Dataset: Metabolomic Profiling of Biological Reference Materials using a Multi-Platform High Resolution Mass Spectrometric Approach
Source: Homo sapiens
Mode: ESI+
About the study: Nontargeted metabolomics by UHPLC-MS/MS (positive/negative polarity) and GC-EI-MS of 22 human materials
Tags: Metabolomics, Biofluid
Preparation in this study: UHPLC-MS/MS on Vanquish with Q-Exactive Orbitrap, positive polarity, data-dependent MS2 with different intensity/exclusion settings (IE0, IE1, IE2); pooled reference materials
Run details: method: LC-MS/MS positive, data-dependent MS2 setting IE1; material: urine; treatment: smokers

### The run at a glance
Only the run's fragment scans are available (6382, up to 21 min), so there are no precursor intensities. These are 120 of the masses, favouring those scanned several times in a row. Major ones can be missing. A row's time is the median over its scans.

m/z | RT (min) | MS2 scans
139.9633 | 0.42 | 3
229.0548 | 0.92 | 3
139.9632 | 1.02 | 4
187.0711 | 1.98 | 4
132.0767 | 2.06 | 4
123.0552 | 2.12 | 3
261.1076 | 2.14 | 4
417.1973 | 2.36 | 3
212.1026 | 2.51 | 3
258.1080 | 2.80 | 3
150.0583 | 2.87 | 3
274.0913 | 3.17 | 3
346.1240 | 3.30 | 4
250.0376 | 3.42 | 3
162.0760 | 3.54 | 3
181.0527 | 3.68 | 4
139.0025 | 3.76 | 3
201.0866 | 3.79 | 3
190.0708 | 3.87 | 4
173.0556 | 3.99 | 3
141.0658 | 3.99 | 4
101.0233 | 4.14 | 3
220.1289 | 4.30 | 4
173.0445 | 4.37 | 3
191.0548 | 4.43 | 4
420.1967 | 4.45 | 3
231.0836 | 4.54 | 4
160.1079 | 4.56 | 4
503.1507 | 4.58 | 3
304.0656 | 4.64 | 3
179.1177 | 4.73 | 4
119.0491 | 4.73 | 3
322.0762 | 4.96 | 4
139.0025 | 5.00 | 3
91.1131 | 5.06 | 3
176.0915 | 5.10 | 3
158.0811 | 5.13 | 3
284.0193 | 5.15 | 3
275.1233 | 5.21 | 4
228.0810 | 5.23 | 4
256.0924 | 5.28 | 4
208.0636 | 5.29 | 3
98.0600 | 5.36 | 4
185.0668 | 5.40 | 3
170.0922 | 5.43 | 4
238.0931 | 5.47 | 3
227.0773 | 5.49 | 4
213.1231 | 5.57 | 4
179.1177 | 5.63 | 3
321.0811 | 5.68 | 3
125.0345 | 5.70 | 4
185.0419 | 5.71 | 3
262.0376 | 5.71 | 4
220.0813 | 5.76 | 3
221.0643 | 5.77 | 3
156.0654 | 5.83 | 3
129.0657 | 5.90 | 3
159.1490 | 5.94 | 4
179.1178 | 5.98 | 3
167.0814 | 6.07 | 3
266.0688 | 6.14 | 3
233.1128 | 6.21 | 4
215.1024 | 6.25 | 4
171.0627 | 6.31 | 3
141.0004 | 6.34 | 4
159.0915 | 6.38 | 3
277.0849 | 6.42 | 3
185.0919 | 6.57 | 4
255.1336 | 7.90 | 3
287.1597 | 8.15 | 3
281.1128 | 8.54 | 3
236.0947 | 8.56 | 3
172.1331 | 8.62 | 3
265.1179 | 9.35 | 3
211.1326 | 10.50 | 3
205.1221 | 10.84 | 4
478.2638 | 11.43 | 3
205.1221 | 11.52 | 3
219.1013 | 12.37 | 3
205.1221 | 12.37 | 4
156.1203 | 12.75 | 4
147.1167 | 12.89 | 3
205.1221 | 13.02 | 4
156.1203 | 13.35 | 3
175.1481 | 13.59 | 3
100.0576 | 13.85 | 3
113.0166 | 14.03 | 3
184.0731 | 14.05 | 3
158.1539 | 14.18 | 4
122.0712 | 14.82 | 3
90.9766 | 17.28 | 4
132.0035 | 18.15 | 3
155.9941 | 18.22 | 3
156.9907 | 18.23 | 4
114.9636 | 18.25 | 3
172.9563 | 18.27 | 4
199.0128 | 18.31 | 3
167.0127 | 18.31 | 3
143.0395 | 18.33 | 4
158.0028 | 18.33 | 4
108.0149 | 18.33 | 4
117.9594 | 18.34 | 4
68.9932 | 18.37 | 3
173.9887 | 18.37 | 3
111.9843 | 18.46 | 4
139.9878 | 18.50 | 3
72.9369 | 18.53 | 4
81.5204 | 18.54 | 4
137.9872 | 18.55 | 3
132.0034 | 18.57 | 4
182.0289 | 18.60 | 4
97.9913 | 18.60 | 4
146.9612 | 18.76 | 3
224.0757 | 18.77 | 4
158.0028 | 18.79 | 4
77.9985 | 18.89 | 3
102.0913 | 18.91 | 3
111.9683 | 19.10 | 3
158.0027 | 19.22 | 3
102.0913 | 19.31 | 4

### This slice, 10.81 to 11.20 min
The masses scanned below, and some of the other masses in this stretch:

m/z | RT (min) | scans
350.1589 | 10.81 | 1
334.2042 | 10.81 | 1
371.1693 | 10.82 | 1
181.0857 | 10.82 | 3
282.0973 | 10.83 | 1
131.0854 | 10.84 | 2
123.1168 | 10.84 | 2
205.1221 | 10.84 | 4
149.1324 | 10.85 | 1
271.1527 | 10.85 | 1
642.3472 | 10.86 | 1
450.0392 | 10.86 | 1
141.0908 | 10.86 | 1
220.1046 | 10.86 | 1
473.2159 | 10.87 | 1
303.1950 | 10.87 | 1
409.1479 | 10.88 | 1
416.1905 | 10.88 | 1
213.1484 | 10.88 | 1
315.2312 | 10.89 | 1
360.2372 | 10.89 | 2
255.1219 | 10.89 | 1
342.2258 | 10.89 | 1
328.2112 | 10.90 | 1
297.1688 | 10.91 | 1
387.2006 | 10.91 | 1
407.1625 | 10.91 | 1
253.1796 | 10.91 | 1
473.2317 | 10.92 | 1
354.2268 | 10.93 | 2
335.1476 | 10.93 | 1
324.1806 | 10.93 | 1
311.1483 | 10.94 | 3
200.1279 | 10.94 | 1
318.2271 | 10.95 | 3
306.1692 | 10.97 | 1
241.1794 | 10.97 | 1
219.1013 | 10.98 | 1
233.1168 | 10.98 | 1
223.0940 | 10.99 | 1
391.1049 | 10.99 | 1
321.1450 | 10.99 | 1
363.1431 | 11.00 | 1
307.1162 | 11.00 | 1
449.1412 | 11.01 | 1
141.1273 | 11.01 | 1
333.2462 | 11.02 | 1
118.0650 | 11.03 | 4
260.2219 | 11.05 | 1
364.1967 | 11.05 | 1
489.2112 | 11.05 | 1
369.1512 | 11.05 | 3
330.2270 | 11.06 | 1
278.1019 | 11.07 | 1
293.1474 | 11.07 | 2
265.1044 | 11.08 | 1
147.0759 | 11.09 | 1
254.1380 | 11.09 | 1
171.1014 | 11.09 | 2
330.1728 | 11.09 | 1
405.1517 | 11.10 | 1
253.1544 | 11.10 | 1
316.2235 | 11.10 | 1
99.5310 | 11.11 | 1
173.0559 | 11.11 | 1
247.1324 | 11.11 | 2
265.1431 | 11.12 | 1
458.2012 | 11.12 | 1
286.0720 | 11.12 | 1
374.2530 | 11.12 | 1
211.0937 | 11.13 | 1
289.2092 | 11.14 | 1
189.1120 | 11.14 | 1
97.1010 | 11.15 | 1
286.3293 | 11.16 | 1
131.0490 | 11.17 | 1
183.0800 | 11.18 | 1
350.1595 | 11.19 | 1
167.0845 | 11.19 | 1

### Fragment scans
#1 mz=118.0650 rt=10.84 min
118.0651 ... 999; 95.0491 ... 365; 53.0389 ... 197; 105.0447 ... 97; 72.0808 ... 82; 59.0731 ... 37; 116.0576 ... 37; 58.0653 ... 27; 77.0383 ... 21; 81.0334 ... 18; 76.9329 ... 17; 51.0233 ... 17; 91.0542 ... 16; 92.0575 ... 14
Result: Composition C8H8N+; not identified further.

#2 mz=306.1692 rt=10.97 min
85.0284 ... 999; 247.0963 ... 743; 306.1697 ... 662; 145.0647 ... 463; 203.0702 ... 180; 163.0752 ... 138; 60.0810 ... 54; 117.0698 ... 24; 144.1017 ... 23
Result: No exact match. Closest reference: Phenylpropionyl-carnitine, C[N+](C)(C)CC(CC(=O)O)OC(=O)CCc1ccccc1 ([M]+ 294.1700), shifted by +12.0000 (+C). (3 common, 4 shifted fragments) Ion formula C17H24NO4+. Treat the relationship as a lead only.
Peaks:
306.1697: precursor
247.0963: C14H15O4+ loss of C3H9N
145.0647: C10H9O+
144.1017: C7H14NO2+
117.0698: C9H9+
85.0284: C4H5O2+
60.0810: C3H10N+

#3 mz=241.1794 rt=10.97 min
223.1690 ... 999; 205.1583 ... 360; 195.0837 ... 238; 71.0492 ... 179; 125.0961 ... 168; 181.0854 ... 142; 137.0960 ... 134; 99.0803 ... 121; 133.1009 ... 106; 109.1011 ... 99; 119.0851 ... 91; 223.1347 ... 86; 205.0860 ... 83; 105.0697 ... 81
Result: Composition C14H25O3+; not identified further. Confidence 0.99.
Peaks:
223.1690: C14H23O2+ loss of H2O
205.1583: C14H21O+ loss of 2 H2O
137.0960: C9H13O+
125.0961: C8H13O+
119.0851: C9H11+
109.1011: C8H13+
105.0697: C8H9+
99.0803: C6H11O+
71.0492: C4H7O+

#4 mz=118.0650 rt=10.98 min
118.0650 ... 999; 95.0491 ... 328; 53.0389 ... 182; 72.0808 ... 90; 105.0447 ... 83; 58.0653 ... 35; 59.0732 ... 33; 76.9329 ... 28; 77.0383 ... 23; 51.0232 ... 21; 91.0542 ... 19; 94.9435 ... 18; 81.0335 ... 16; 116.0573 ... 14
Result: Composition C8H8N+; not identified further.

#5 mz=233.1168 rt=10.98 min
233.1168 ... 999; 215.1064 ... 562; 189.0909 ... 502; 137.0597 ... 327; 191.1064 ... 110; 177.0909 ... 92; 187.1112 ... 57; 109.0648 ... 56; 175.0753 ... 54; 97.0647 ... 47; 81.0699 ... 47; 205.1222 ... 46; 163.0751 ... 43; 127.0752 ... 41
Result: Composition C14H17O3+; not identified further. Confidence 1.00.
Peaks:
233.1168: precursor
215.1064: C14H15O2+ loss of H2O
205.1222: C13H17O2+ loss of CO
191.1064: C12H15O2+ loss of C2H2O
189.0909: C12H13O2+ loss of C2H4O
187.1112: C13H15O+ loss of CH2O2
177.0909: C11H13O2+ loss of C3H4O
175.0753: C11H11O2+ loss of C3H6O
163.0751: C10H11O2+ loss of C4H6O
137.0597: C8H9O2+ loss of C6H8O
127.0752: C7H11O2+
109.0648: C7H9O+
97.0647: C6H9O+
81.0699: C6H9+

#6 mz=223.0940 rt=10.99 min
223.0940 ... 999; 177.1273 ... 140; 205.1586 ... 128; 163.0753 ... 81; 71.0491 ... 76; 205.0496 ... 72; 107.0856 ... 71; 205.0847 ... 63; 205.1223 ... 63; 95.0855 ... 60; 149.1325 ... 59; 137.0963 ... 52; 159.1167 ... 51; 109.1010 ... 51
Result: Tentative composition C10H16NaO4+. A better scan would help confirm this.

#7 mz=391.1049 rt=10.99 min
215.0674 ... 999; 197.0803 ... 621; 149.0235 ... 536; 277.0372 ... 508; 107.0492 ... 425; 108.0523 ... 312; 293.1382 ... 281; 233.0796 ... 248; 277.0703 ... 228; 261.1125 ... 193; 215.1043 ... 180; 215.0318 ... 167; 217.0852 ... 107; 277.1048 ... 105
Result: Small ions: 107.0492 C7H7O+.

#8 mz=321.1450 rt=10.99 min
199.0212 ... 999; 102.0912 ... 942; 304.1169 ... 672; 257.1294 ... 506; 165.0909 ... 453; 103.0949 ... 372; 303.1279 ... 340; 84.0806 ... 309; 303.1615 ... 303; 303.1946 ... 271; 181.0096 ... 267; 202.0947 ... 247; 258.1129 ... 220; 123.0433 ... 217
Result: Tentative composition C16H21N2O5+. A better scan would help confirm this.

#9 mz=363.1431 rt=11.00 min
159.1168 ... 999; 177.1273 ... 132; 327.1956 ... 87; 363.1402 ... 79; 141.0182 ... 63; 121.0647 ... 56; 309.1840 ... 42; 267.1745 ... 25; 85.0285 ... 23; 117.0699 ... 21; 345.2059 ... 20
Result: Composition C19H23O7+; not identified further. Confidence 0.99.
Peaks:
363.1402: precursor
177.1273: C12H17O+
159.1168: C12H15+
141.0182: C6H5O4+
121.0647: C8H9O+

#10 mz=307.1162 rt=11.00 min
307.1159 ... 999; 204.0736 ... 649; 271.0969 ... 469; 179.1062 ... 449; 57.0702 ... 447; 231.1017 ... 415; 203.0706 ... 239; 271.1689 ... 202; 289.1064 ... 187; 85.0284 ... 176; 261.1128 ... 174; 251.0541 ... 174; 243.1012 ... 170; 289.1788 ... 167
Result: Neutral losses: H2O to 289.1064, C4H8 to 251.0541, CH2O2 + H2O to 243.1012. Small ions: 85.0284 C4H5O2+, 57.0702 C4H9+.

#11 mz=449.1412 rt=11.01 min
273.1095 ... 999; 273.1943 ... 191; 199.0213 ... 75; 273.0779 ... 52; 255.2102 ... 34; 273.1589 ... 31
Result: Tentative composition C20H26NaO10+. Confidence 0.52.
Peaks:
273.1095: C14H18NaO4+
199.0213: C6H8NaO6+

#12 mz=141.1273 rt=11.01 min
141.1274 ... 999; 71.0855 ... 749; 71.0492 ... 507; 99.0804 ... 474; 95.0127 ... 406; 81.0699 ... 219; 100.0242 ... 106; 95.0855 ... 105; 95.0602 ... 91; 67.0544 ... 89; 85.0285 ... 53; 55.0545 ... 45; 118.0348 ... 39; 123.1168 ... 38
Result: Likely formula C9H16O ([M+H]+, ion C9H17O+). Confidence 0.73.
Peaks:
141.1274: precursor
123.1168: C9H15+ loss of H2O
99.0804: C6H11O+ loss of C3H6
95.0855: C7H11+ loss of C2H6O
81.0699: C6H9+ loss of C3H8O
71.0855: C5H11+ loss of C4H6O
71.0492: C4H7O+ loss of C5H10
67.0544: C5H7+ loss of C4H10O
55.0545: C4H7+ loss of C5H10O

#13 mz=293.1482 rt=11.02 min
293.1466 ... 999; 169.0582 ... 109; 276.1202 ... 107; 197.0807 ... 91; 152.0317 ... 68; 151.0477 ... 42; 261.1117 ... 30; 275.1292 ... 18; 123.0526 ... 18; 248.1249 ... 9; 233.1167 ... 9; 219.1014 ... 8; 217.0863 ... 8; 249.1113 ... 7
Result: A weak lead: FA 8:1 amide of glutamine, C13H22N2O4, [M+Na]+. Confidence 0.57.
Peaks:
293.1466: precursor
276.1202: C13H19NNaO4+ loss of NH3
248.1249: C12H19NNaO3+ loss of CH3NO
219.1014: C13H15O3+
197.0807: C10H13O4+ loss of C3H9N2Na
169.0582: C5H10N2NaO3+
152.0317: C5H7NNaO3+
151.0477: C5H8N2NaO2+
123.0526: C4H8N2NaO+

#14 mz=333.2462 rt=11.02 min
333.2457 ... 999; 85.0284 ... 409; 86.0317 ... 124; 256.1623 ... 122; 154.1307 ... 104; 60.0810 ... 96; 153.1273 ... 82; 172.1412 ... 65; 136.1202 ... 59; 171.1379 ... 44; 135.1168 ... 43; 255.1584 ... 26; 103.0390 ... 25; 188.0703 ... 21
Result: Small ions: 171.1379 C10H19O2+, 103.0390 C4H7O3+, 85.0284 C4H5O2+, 60.0810 C3H10N+. Possible markers: 85.0284 (the acylcarnitine marker).

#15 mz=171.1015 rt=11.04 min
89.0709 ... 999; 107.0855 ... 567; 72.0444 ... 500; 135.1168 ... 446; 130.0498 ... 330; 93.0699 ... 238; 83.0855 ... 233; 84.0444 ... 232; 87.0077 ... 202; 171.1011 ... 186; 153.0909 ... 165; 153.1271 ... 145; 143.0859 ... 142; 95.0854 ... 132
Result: Composition C9H15O3+; not identified further.

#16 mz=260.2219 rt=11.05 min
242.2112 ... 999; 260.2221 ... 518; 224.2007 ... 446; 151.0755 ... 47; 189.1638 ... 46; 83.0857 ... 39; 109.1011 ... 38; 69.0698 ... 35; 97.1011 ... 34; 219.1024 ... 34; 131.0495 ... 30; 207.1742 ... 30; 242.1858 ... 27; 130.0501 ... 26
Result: Likely formula C14H29NO3 ([M+H]+, ion C14H30NO3+). Confidence 0.96.
Peaks:
260.2221: precursor
242.2112: C14H28NO2+ loss of H2O
224.2007: C14H26NO+ loss of 2 H2O
189.1638: C14H21+

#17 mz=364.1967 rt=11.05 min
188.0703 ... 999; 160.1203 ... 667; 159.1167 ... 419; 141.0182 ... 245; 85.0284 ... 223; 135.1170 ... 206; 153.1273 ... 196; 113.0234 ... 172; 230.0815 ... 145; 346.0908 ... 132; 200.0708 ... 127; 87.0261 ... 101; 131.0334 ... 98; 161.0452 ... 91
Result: Composition C16H30NO8+; not identified further. Another ion of the same compound would help confirm this. Confidence 0.94.
Peaks:
200.0708: C12H10NO2+
188.0703: C11H10NO2+
161.0452: C6H9O5+
159.1167: C12H15+
153.1273: C10H17O+
141.0182: C6H5O4+
135.1170: C10H15+
131.0334: C5H7O4+
113.0234: C5H5O3+
85.0284: C4H5O2+

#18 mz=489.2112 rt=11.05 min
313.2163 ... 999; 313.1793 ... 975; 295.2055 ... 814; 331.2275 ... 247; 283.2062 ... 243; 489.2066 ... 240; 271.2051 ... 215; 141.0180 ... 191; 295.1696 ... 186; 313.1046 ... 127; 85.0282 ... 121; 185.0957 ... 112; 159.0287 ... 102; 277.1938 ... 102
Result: Tentative composition C26H33O9+. Confidence 0.61.
Peaks:
489.2066: precursor
313.2163: C21H29O2+
313.1793: C20H25O3+
295.2055: C21H27O+
295.1696: C20H23O2+
283.2062: C20H27O+
271.2051: C19H27O+
185.0957: C13H13O+
159.0287: C6H7O5+
141.0180: C6H5O4+
85.0282: C4H5O2+

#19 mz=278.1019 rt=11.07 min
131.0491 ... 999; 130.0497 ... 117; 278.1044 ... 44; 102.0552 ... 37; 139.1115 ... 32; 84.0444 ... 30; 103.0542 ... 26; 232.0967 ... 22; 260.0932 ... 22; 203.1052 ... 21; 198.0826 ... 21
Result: [M+H]+ of C14H15NO5; best candidate, uncertain: 2-[[(E)-3-phenylprop-2-enoyl]amino]pentanedioic acid, O=C(O)CCC(NC(=O)C=Cc1ccccc1)C(=O)O. Confidence 0.58.
Peaks:
278.1044: precursor
131.0491: C9H7O+
130.0497: C5H8NO3+
Candidates for C14H15NO5 [M+H]+, with the chance of each:
2-[[(E)-3-phenylprop-2-enoyl]amino]pentanedioic acid, O=C(O)CCC(NC(=O)C=Cc1ccccc1)C(=O)O (0.58)
2-[(4-ethenylbenzoyl)amino]pentanedioic acid, C=Cc1ccc(C(=O)NC(CCC(=O)O)C(=O)O)cc1 (0.16)
none of these (0.26)

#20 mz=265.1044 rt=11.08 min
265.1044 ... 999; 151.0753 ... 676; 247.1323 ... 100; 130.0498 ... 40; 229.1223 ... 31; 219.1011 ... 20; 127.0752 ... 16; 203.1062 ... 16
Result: Composition C12H18NaO5+; not identified further. Another ion of the same compound would help confirm this. Confidence 0.92.
Peaks:
265.1044: precursor
151.0753: C9H11O2+

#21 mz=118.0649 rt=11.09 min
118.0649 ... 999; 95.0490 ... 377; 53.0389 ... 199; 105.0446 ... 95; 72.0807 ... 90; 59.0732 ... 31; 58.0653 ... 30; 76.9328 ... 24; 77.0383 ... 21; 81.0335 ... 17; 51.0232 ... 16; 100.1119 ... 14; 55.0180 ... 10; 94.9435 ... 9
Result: Composition C8H8N+; not identified further.

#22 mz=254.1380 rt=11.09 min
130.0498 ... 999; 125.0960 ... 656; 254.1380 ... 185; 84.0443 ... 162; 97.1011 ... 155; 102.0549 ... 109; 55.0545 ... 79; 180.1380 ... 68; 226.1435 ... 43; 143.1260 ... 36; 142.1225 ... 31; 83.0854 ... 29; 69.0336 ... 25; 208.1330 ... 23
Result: Composition C13H20NO4+; not identified further. Confidence 0.99.
Peaks:
254.1380: precursor
226.1435: C12H20NO3+ loss of CO
180.1380: C11H18NO+ loss of C2H2O3
130.0498: C5H8NO3+
125.0960: C8H13O+
102.0549: C4H8NO2+
97.1011: C7H13+
84.0443: C4H6NO+
55.0545: C4H7+

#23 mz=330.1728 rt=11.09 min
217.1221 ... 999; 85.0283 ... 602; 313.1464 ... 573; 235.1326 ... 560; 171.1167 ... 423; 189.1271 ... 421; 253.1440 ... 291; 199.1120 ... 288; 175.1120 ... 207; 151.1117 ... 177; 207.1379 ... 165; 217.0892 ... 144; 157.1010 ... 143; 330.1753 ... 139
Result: Tentative composition C16H28NO4S+. Confidence 0.78.
Peaks:
330.1753: precursor
313.1464: C16H25O4S+ loss of NH3
253.1440: C14H21O4+ loss of C2H7NS
235.1326: C14H19O3+
217.1221: C14H17O2+
217.0892: C10H17O3S+
207.1379: C13H19O2+
199.1120: C14H15O+
189.1271: C13H17O+
175.1120: C12H15O+
171.1167: C13H15+
157.1010: C12H13+
151.1117: C10H15O+
85.0283: C4H5O2+

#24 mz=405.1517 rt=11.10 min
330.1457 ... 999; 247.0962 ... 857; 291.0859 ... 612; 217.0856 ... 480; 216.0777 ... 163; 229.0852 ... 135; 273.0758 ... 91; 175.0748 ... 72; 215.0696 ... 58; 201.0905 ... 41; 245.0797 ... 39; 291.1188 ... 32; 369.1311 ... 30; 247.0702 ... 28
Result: Composition C21H25O8+; not identified further. Confidence 0.96.
Peaks:
330.1457: C19H22O5+•
291.0859: C15H15O6+
273.0758: C15H13O5+
247.0962: C14H15O4+
229.0852: C14H13O3+
217.0856: C13H13O3+
216.0777: C13H12O3+•
215.0696: C13H11O3+
201.0905: C13H13O2+
175.0748: C11H11O2+

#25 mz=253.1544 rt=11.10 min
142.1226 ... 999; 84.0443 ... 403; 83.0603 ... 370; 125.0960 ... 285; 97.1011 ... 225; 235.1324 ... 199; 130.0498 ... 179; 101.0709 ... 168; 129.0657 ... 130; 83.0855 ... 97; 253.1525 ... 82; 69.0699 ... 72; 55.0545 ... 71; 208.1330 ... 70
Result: Tentative composition C13H21N2O3+. Confidence 0.77.
Peaks:
253.1525: precursor
208.1330: C12H18NO2+ loss of CH3NO
142.1226: C8H16NO+
130.0498: C5H8NO3+
129.0657: C5H9N2O2+
125.0960: C8H13O+
101.0709: C4H9N2O+
97.1011: C7H13+
84.0443: C4H6NO+
83.0855: C6H11+
83.0603: C4H7N2+
69.0699: C5H9+
55.0545: C4H7+

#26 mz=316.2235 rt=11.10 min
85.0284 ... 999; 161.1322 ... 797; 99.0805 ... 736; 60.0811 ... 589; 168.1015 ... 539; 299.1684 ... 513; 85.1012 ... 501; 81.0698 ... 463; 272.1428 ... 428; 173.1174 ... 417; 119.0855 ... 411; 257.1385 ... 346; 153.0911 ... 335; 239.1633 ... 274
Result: Small ions: 173.1174 C9H17O3+, 161.1322 C12H17+, 153.0911 C9H13O2+, 119.0855 C9H11+, 99.0805 C6H11O+, 85.1012 C6H13+, 85.0284 C4H5O2+, 81.0698 C6H9+, 60.0811 C3H10N+. Possible markers: 85.0284 (the acylcarnitine marker).

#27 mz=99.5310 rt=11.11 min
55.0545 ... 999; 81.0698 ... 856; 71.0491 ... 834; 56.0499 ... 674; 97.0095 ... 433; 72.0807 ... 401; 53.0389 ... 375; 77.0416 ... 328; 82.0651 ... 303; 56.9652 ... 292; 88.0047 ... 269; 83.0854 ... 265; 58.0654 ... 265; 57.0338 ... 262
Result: Unassigned.

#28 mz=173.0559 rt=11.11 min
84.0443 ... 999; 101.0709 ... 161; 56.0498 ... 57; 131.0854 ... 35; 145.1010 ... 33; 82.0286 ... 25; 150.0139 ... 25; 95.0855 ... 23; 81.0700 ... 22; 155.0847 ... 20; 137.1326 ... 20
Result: Composition C6H9N2O4+; not identified further. Confidence 0.93.
Peaks:
101.0709: C4H9N2O+ loss of C2O3
84.0443: C4H6NO+ loss of C2H3NO3
56.0498: C3H6N+
Candidates for C6H10N2O5 [M+H-H2O]+, with the chance of each:
N-carbamyl-glutamine, NC(=O)NC(CCC(=O)O)C(=O)O (0.22)
none of these (0.78)

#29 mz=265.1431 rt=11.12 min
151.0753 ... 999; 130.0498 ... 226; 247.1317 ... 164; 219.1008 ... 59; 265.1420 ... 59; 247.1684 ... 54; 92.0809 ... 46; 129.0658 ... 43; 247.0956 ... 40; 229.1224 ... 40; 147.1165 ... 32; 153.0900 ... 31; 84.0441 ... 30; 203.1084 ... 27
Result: [M+H]+ of C15H20O4; a weak lead is Gamma-CEHC, Cc1c(O)cc2c(c1C)OC(C)(CCC(=O)O)CC2 or something close to it. Confidence 0.52.
Peaks:
265.1420: precursor
219.1008: C13H15O3+ loss of C2H6O
151.0753: C9H11O2+
Candidates for C15H20O4 [M+H]+, with the chance of each:
Gamma-CEHC, Cc1c(O)cc2c(c1C)OC(C)(CCC(=O)O)CC2 (0.29)
Cc1cc(O)c(C)c2c1OC(C)(CCC(=O)O)CC2 (0.09)
none of these (0.62)

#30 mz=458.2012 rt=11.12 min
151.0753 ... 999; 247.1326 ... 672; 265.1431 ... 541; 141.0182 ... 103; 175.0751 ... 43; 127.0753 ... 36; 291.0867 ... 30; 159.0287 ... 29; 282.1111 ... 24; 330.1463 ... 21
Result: Likely formula C21H28O10 ([M+NH4]+, ion C21H32NO10+). Confidence 0.99. Class: Organooxygen compounds.
Peaks:
265.1431: C15H21O4+
247.1326: C15H19O3+
175.0751: C11H11O2+
151.0753: C9H11O2+
141.0182: C6H5O4+
Candidates for C21H28O10 [M+NH4]+, with the chance of each:
gamma-CEHC glucuronide, Cc1c(OC2OC(C(=O)O)C(O)C(O)C2O)cc2c(c1C)OC(C)(CCC(=O)O)CC2 (0.45)
none of these (0.55)

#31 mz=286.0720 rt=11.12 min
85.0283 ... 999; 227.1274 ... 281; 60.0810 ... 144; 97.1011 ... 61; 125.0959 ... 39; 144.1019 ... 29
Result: Small ions: 85.0283 C4H5O2+, 60.0810 C3H10N+. Possible markers: 85.0283 (the acylcarnitine marker).

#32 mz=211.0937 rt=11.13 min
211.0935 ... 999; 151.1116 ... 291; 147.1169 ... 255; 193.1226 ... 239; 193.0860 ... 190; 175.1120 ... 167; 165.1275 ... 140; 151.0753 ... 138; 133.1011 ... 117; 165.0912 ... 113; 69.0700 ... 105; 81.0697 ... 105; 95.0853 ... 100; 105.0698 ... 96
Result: Small ions: 95.0853 C7H11+, 81.0697 C6H9+, 69.0700 C5H9+.

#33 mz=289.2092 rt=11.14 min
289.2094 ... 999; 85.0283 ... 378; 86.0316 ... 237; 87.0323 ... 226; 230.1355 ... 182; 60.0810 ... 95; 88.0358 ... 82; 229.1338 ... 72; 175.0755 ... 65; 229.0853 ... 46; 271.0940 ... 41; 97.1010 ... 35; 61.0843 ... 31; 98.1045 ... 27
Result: Neutral losses: C3H9N to 230.1355. Small ions: 85.0283 C4H5O2+, 60.0810 C3H10N+. Possible markers: 85.0283 (the acylcarnitine marker).

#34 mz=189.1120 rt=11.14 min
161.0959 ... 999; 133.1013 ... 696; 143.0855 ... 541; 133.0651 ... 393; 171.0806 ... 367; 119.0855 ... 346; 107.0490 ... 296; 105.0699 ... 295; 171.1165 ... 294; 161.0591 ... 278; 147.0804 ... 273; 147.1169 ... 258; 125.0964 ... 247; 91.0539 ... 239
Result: Likely formula C9H16O4 ([M+H]+, ion C9H17O4+).

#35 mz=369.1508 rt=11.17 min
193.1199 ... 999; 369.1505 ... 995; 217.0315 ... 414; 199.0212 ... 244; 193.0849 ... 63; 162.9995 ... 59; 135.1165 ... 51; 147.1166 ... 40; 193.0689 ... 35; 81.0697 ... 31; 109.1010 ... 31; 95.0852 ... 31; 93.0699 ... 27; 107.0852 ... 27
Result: Likely formula C16H26O8 ([M+Na]+, ion C16H26NaO8+). Confidence 0.92.
Peaks:
369.1505: precursor
217.0315: C6H10NaO7+
199.0212: C6H8NaO6+
193.1199: C10H18NaO2+
193.0849: C11H13O3+
162.9995: C6H4NaO4+
135.1165: C10H15+

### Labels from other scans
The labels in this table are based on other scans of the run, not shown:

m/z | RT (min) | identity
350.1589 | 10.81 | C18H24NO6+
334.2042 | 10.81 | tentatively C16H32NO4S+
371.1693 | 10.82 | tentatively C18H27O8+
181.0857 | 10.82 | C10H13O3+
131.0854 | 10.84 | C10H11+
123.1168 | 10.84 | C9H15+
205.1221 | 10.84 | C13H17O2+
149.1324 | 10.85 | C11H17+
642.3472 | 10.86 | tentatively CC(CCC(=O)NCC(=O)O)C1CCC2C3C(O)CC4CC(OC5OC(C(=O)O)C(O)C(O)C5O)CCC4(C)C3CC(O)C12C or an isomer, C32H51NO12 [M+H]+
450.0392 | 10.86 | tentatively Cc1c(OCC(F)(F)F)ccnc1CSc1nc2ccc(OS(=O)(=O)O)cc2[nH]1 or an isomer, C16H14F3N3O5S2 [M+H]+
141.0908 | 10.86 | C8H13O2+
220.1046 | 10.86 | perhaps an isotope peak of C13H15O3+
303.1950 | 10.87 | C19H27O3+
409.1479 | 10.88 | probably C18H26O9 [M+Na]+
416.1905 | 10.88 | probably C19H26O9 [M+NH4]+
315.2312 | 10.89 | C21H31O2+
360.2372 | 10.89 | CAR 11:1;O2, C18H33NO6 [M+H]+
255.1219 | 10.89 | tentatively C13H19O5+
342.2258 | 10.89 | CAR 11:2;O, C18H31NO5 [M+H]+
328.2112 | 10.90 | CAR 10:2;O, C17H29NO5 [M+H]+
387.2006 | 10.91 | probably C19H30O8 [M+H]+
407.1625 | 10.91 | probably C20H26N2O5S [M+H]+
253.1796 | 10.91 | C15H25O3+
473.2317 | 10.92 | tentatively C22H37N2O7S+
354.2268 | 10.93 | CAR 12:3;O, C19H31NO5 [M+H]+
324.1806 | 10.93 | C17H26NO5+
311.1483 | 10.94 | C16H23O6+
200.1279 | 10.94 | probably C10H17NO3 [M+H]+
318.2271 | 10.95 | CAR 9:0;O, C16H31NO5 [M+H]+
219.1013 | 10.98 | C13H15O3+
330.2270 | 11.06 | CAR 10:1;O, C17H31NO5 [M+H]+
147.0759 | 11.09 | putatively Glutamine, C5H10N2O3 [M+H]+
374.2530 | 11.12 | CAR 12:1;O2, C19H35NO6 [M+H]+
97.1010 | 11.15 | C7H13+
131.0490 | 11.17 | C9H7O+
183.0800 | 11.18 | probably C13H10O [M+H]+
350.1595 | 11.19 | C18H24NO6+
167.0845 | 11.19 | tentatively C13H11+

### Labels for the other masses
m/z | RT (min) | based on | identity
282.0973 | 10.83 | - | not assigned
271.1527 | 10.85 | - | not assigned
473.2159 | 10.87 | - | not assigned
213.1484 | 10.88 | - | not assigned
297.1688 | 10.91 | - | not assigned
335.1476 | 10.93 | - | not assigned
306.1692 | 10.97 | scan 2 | C17H24NO4+
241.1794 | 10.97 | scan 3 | C14H25O3+
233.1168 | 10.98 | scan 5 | C14H17O3+
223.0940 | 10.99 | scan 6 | tentatively C10H16NaO4+
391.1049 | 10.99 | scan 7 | not assigned
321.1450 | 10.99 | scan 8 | tentatively C16H21N2O5+
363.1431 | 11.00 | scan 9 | C19H23O7+
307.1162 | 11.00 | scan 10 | not assigned
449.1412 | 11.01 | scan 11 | tentatively C20H26NaO10+
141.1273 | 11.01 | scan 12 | probably C9H16O [M+H]+
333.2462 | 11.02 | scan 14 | not assigned
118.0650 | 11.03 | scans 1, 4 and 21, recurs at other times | probably C8H8N+ (perhaps background, or a peak's tail)
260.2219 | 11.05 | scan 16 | probably C14H29NO3 [M+H]+
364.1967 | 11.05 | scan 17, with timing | probably [M+NH4]+ of the molecule that gives 369.1512 (C16H26O8)
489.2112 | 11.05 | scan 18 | tentatively C26H33O9+
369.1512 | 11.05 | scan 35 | probably C16H26O8 [M+Na]+
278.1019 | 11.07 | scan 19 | tentatively 2-[[(E)-3-phenylprop-2-enoyl]amino]pentanedioic acid, C14H15NO5 [M+H]+
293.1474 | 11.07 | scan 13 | tentatively FA 8:1 amide of glutamine, C13H22N2O4 [M+Na]+
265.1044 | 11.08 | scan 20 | probably C12H18NaO5+
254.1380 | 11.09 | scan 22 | C13H20NO4+
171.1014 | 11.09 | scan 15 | probably C9H15O3+
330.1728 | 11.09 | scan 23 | tentatively C16H28NO4S+
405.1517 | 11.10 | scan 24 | C21H25O8+
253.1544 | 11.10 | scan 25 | tentatively C13H21N2O3+
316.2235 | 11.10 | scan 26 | not assigned
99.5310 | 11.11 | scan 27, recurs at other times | not assigned (perhaps background, or a peak's tail)
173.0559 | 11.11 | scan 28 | C6H9N2O4+
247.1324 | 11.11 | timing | probably [M+H-H2O]+ of the molecule that gives 265.1431 (tentatively Gamma-CEHC or an isomer)
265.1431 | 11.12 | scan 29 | tentatively Gamma-CEHC or an isomer, C15H20O4 [M+H]+
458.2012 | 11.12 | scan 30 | probably C21H28O10 [M+NH4]+
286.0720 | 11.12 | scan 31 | not assigned
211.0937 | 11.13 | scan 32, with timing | probably [M+Na]+ of the molecule that gives 189.1120 (C9H16O4)
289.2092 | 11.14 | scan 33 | not assigned
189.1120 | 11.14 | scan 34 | probably C9H16O4 [M+H]+
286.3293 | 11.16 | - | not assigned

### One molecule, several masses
- At 11.05 min, 2 masses probably come from one molecule, C16H26O8: 369.1512 [M+Na]+ and 364.1967 [M+NH4]+.
- At 11.12 min, 2 masses probably come from one molecule, tentatively Gamma-CEHC or an isomer (C15H20O4): 265.1431 [M+H]+ and 247.1324 [M+H-H2O]+.
- At 11.14 min, 2 masses probably come from one molecule, C9H16O4: 189.1120 [M+H]+ and 211.0937 [M+Na]+.